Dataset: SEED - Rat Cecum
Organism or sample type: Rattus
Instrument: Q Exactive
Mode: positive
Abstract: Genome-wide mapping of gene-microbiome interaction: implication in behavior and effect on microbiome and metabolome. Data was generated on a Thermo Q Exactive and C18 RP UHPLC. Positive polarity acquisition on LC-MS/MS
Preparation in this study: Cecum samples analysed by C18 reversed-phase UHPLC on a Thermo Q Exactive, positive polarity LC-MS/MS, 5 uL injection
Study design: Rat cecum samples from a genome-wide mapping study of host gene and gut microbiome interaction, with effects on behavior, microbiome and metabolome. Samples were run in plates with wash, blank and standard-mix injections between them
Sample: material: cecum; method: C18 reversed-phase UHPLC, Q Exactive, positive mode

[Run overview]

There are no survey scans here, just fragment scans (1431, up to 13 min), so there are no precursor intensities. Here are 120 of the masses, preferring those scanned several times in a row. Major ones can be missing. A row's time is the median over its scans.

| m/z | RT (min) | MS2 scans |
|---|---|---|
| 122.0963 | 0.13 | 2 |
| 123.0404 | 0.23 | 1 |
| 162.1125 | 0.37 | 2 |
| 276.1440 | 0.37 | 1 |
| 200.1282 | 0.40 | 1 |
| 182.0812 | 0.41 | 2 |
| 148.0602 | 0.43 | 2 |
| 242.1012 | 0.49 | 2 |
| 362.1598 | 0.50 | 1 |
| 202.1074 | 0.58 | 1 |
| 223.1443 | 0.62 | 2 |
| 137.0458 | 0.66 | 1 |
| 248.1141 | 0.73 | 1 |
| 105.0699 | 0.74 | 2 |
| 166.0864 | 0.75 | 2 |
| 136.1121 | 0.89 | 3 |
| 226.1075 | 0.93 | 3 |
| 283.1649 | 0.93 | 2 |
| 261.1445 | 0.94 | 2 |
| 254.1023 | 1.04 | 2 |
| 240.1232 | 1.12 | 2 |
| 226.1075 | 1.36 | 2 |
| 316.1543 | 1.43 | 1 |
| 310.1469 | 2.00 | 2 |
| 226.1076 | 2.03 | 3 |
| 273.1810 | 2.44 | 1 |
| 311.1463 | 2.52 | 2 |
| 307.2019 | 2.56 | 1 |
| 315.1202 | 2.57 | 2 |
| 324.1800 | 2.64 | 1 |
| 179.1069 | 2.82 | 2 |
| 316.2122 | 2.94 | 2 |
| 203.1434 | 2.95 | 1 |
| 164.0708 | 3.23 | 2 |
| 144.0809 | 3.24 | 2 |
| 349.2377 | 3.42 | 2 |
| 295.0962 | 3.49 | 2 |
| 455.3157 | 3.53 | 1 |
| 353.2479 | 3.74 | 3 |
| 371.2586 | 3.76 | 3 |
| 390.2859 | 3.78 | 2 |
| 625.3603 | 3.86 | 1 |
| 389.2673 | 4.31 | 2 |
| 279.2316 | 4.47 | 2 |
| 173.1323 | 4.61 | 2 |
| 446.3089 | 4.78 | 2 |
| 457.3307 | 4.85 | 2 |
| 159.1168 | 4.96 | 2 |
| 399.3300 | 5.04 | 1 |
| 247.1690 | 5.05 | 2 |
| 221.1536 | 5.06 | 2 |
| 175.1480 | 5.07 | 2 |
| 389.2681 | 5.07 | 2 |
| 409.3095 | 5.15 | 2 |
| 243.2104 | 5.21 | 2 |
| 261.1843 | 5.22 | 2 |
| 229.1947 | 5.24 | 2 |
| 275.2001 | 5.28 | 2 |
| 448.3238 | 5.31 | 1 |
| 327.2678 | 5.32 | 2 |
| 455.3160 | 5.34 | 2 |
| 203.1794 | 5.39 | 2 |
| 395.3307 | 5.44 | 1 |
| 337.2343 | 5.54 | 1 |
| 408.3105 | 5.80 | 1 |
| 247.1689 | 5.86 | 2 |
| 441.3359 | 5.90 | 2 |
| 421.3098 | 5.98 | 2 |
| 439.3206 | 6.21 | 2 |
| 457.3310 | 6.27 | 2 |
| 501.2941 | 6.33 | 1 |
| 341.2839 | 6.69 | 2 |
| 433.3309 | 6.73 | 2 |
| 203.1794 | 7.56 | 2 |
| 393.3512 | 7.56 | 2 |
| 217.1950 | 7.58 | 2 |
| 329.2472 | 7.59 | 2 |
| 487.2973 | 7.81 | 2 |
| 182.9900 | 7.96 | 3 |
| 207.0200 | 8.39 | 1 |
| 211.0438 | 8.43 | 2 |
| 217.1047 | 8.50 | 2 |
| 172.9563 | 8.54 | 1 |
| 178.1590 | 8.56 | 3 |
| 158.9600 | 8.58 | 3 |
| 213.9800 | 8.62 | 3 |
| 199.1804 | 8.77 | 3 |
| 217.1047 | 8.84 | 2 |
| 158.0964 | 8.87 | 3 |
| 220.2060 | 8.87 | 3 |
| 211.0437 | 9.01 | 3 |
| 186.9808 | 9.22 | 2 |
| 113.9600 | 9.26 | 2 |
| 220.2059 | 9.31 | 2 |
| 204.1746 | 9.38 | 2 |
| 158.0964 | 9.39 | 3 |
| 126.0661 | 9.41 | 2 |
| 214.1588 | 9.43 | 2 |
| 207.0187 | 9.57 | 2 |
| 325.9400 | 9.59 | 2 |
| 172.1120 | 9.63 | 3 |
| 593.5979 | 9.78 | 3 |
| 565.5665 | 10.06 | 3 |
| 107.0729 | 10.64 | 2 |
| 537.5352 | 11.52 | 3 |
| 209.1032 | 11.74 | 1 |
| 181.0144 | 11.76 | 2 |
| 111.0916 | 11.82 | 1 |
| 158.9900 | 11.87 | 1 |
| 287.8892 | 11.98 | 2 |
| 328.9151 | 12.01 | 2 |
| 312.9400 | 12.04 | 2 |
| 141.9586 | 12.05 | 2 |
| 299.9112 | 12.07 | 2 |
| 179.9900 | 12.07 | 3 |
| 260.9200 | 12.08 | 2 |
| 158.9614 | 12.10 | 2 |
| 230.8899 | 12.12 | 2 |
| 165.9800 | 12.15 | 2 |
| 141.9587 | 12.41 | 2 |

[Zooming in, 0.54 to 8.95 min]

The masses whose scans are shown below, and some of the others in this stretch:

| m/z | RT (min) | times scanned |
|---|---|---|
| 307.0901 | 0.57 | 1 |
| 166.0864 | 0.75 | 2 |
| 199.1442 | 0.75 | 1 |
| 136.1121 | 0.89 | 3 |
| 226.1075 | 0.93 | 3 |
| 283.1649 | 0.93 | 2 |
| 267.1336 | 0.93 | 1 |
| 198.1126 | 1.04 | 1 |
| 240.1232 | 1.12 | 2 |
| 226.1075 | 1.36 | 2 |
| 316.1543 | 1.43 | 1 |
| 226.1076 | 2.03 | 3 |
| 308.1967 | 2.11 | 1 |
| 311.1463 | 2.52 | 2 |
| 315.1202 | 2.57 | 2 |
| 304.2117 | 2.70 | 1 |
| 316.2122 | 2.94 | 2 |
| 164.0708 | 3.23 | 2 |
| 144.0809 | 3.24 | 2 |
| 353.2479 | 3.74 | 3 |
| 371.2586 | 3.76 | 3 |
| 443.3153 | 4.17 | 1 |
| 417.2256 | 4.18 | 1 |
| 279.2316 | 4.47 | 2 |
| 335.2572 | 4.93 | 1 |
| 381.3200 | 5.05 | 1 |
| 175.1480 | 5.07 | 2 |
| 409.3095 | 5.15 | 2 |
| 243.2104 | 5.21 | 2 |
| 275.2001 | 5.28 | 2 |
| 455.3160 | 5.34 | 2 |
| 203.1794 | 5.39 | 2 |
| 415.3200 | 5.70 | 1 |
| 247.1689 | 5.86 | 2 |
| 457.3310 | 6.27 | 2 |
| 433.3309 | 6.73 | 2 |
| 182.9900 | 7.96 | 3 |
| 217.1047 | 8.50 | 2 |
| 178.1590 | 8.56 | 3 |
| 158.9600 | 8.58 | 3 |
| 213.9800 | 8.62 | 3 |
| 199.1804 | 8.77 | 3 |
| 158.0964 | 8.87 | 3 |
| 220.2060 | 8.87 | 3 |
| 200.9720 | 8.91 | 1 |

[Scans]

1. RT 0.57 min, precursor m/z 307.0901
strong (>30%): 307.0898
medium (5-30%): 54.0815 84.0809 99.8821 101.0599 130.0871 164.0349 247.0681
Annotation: Ion formula probably C12H16N2NaO6+. This ion alone may not settle the call.
Peaks: 84.0809: C5H10N+ | 101.0599: C5H9O2+ | 130.0871: C6H12NO2+ | 164.0349: C8H6NO3+ | 247.0681: C10H12N2NaO4+ loss of C2H4O2 | 307.0898: C12H16N2NaO6+ (precursor)

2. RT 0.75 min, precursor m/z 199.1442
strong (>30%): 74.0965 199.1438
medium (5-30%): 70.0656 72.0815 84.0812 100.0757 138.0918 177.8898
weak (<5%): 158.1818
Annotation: Composition C10H19N2O2+; not identified further.
Peaks: 70.0656: C4H8N+ | 72.0815: C4H10N+ | 74.0965: C4H12N+ | 84.0812: C5H10N+ | 100.0757: C5H10NO+ loss of C5H9NO | 138.0918: C8H12NO+ loss of C2H7NO | 199.1438: C10H19N2O2+ (precursor)
Chance of each structure for C10H15NO2 [M+NH4]+: Etilefrine, CCNCC(O)c1cccc(O)c1 23% | something else 77%

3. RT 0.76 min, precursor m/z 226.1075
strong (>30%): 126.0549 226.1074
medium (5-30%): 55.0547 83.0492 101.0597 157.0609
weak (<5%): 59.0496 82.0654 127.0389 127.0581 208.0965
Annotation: Ion formula probably C11H16NO4+.
Peaks: 55.0547: C4H7+ | 59.0496: C3H7O+ | 83.0492: C5H7O+ | 101.0597: C5H9O2+ | 126.0549: C6H8NO2+ | 208.0965: C11H14NO3+ loss of H2O | 226.1074: C11H16NO4+ (precursor)
Chance of each structure for C11H15NO4 [M+H]+: 5-(3-hydroxy-2-methyl-4-oxo-1-pyridinyl)pentanoic acid, Cc1c(O)c(=O)ccn1CCCCC(=O)O 35% | something else 65%

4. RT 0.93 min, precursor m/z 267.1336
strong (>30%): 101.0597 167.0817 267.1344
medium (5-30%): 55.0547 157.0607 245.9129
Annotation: Composition C13H19N2O4+; not identified further. This ion alone may not settle the call.
Peaks: 55.0547: C4H7+ | 101.0597: C5H9O2+ | 157.0607: C6H9N2O3+ | 167.0817: C8H11N2O2+ | 267.1344: C13H19N2O4+ (precursor)

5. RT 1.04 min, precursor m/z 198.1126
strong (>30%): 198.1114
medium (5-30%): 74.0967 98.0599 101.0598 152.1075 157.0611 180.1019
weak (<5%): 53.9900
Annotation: Composition C10H16NO3+; not identified further.
Peaks: 74.0967: C4H12N+ | 98.0599: C5H8NO+ | 101.0598: C5H9O2+ loss of C5H7NO | 152.1075: C9H14NO+ loss of CH2O2 | 180.1019: C10H14NO2+ loss of H2O | 198.1114: C10H16NO3+ (precursor)

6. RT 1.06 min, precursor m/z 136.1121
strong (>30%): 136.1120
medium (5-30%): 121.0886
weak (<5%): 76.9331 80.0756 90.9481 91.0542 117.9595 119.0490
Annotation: Composition C9H14N+; not identified further.
Peaks: 91.0542: C7H7+ loss of C2H7N | 121.0886: C8H11N+• | 136.1120: C9H14N+ (precursor)

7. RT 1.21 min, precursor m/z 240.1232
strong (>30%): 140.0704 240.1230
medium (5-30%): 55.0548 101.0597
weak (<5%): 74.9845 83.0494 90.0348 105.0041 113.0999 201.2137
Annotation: Composition C12H18NO4+; not identified further.
Peaks: 55.0548: C4H7+ | 83.0494: C5H7O+ | 101.0597: C5H9O2+ | 140.0704: C7H10NO2+ | 240.1230: C12H18NO4+ (precursor)
Chance of each structure for C12H17NO4 [M+H]+: CCc1c(O)c(=O)ccn1CCCCC(=O)O (in silico) 17% | something else 83%

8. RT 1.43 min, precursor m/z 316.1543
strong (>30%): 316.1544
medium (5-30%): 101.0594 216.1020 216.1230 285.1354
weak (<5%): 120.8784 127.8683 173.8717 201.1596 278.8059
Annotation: Composition C18H22NO4+; not identified further.
Peaks: 101.0594: C5H9O2+ | 216.1020: C13H14NO2+ | 216.1230: C10H18NO4+ | 285.1354: C17H19NO3+• | 316.1544: C18H22NO4+ (precursor)

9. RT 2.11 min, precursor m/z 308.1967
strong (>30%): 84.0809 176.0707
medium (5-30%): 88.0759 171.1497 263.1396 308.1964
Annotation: Composition C16H26N3O3+; not identified further.
Peaks: 84.0809: C5H10N+ | 88.0759: C4H10NO+ | 171.1497: C9H19N2O+ | 176.0707: C10H10NO2+ | 263.1396: C14H19N2O3+ loss of C2H7N | 308.1964: C16H26N3O3+ (precursor)

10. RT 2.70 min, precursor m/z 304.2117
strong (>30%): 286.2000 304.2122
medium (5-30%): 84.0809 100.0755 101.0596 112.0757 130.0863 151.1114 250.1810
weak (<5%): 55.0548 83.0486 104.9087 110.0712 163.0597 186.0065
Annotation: Likely formula C15H29NO5 ([M+H]+, ion C15H30NO5+).
Peaks: 55.0548: C4H7+ | 83.0486: C5H7O+ | 84.0809: C5H10N+ | 100.0755: C5H10NO+ | 101.0596: C5H9O2+ | 112.0757: C6H10NO+ | 130.0863: C6H12NO2+ | 151.1114: C10H15O+ | 163.0597: C6H11O5+ | 250.1810: C15H24NO2+ loss of 3 H2O | 304.2122: C15H30NO5+ (precursor)

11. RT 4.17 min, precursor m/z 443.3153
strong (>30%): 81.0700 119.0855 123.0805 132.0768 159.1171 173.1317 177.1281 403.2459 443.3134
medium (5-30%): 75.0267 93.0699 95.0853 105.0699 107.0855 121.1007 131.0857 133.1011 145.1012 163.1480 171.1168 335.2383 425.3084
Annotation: Ion formula probably C28H43O4+.
Peaks: 81.0700: C6H9+ | 93.0699: C7H9+ | 95.0853: C7H11+ | 105.0699: C8H9+ | 107.0855: C8H11+ | 119.0855: C9H11+ | 121.1007: C9H13+ | 123.0805: C8H11O+ | 131.0857: C10H11+ | 133.1011: C10H13+ | 145.1012: C11H13+ | 159.1171: C12H15+ | 163.1480: C12H19+ | 171.1168: C13H15+ | 173.1317: C13H17+ | 177.1281: C12H17O+ | 443.3134: C28H43O4+ (precursor)
Chance of each structure for C28H44O5 [M+H-H2O]+: CC(CCC(=O)OCC=CCO)C1CCC2C3CC(=O)C4CC(O)CCC4(C)C3CCC12C 7% | CC(CCC(=O)OCC=CCO)C1CCC2C3C(=O)CC4CC(O)CCC4(C)C3CCC12C 3% | something else 90%

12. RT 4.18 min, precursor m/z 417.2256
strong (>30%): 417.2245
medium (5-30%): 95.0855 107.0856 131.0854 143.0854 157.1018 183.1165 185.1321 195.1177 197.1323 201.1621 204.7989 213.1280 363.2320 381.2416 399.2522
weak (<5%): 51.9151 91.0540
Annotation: Ion formula probably C22H34NaO6+. This scan alone may not settle the call.
Peaks: 91.0540: C7H7+ | 95.0855: C7H11+ | 107.0856: C8H11+ | 131.0854: C10H11+ | 143.0854: C11H11+ | 157.1018: C12H13+ | 183.1165: C14H15+ | 185.1321: C14H17+ | 195.1177: C15H15+ | 197.1323: C15H17+ | 213.1280: C15H17O+ | 417.2245: C22H34NaO6+ (precursor)

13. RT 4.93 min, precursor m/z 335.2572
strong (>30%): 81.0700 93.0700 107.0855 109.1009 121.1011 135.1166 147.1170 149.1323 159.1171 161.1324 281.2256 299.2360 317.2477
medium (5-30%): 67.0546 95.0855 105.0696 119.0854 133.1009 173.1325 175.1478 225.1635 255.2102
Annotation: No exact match. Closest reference: Alfaxalone, CC(=O)C1CCC2C3CCC4CC(O)CCC4(C)C3C(=O)CC12C ([M+H]+ 333.2424), shifted by +2.0157 (+H2). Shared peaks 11, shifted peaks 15. Likely C21H34O3, observed as [M+H]+. Treat the relationship as a lead only.
Peaks: 67.0546: C5H7+ | 81.0700: C6H9+ | 93.0700: C7H9+ | 95.0855: C7H11+ | 105.0696: C8H9+ | 107.0855: C8H11+ | 109.1009: C8H13+ | 119.0854: C9H11+ | 121.1011: C9H13+ | 133.1009: C10H13+ | 135.1166: C10H15+ | 147.1170: C11H15+ | 149.1323: C11H17+ | 159.1171: C12H15+ | 161.1324: C12H17+ | 173.1325: C13H17+ | 175.1478: C13H19+ | 255.2102: C19H27+ | 281.2256: C21H29+ loss of 3 H2O | 299.2360: C21H31O+ loss of 2 H2O | 317.2477: C21H33O2+ loss of H2O

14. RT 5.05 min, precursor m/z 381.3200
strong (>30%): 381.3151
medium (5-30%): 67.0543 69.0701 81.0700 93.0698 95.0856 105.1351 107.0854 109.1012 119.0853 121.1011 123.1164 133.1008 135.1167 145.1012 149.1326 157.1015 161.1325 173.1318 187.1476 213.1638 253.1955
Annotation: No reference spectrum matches. No formula scored well. By mass alone: 161.1325 C12H17+, 157.1015 C12H13+, 149.1326 C11H17+, 145.1012 C11H13+, 135.1167 C10H15+, 133.1008 C10H13+, 123.1164 C9H15+, 121.1011 C9H13+, 119.0853 C9H11+, 109.1012 C8H13+, 107.0854 C8H11+, 95.0856 C7H11+, 93.0698 C7H9+, 81.0700 C6H9+, 69.0701 C5H9+, 67.0543 C5H7+.

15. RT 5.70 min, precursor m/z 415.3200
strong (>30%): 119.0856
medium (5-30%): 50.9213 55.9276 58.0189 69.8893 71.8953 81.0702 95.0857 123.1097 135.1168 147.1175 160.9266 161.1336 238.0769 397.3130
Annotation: Composition C27H43O3+; not identified further. This scan alone may not settle the call.
Peaks: 81.0702: C6H9+ | 95.0857: C7H11+ | 119.0856: C9H11+ | 135.1168: C10H15+ | 147.1175: C11H15+
Chance of each structure for C27H42O3 [M+H]+: CC1COC23OC4CC5C6CCC7CC(O)CCC7(C)C6CCC5(C)C4C2(C)C3C1 7% | CC1C=CC2(OC1)OC1CC3C4CCC5CC(O)CCC5(C)C4CCC3(C)C1C2C (in silico) 6% | something else 87%

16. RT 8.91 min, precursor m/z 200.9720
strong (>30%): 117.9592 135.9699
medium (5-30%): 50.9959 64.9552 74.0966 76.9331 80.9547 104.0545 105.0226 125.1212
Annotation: Likely inorganic or metal-containing ion.

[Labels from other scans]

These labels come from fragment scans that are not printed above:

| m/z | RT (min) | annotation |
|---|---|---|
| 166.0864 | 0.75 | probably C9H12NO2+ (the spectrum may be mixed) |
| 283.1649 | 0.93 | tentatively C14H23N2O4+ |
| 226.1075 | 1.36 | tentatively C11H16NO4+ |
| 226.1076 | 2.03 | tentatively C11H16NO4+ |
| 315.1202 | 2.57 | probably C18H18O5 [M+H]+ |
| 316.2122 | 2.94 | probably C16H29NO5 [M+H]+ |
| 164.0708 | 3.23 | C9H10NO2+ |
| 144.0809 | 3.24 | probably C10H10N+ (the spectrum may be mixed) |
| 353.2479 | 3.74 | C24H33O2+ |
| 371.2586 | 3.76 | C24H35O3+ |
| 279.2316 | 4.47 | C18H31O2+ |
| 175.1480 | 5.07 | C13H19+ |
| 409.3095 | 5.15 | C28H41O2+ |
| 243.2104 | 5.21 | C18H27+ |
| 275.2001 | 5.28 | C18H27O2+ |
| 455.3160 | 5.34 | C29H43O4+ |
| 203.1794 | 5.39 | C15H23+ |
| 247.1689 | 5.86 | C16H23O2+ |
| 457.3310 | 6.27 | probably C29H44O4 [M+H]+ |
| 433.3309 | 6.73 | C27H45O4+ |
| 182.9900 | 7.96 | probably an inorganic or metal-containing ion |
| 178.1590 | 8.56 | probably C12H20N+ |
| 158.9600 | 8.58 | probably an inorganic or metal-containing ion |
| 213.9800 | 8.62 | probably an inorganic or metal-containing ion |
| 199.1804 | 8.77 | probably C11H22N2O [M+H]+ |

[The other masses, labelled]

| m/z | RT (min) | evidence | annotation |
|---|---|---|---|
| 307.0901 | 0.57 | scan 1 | tentatively C12H16N2NaO6+ |
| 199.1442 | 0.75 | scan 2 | C10H19N2O2+ |
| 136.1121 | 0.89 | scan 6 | C9H14N+ |
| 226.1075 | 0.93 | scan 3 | tentatively C11H16NO4+ |
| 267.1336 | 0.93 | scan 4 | probably C13H19N2O4+ |
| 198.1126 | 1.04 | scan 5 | C10H16NO3+ |
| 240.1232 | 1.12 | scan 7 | C12H18NO4+ |
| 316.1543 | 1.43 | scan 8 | C18H22NO4+ |
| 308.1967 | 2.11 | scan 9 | C16H26N3O3+ |
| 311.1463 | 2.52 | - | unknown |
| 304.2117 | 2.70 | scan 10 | probably C15H29NO5 [M+H]+ |
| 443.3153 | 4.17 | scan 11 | tentatively C28H43O4+ |
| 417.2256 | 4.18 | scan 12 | tentatively C22H34NaO6+ |
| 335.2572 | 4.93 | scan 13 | probably C21H34O3 [M+H]+ |
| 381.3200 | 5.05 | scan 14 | unknown |
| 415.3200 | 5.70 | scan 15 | probably C27H43O3+ |
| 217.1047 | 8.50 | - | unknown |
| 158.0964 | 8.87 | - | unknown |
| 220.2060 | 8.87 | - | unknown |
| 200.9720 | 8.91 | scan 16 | probably an inorganic or metal-containing ion |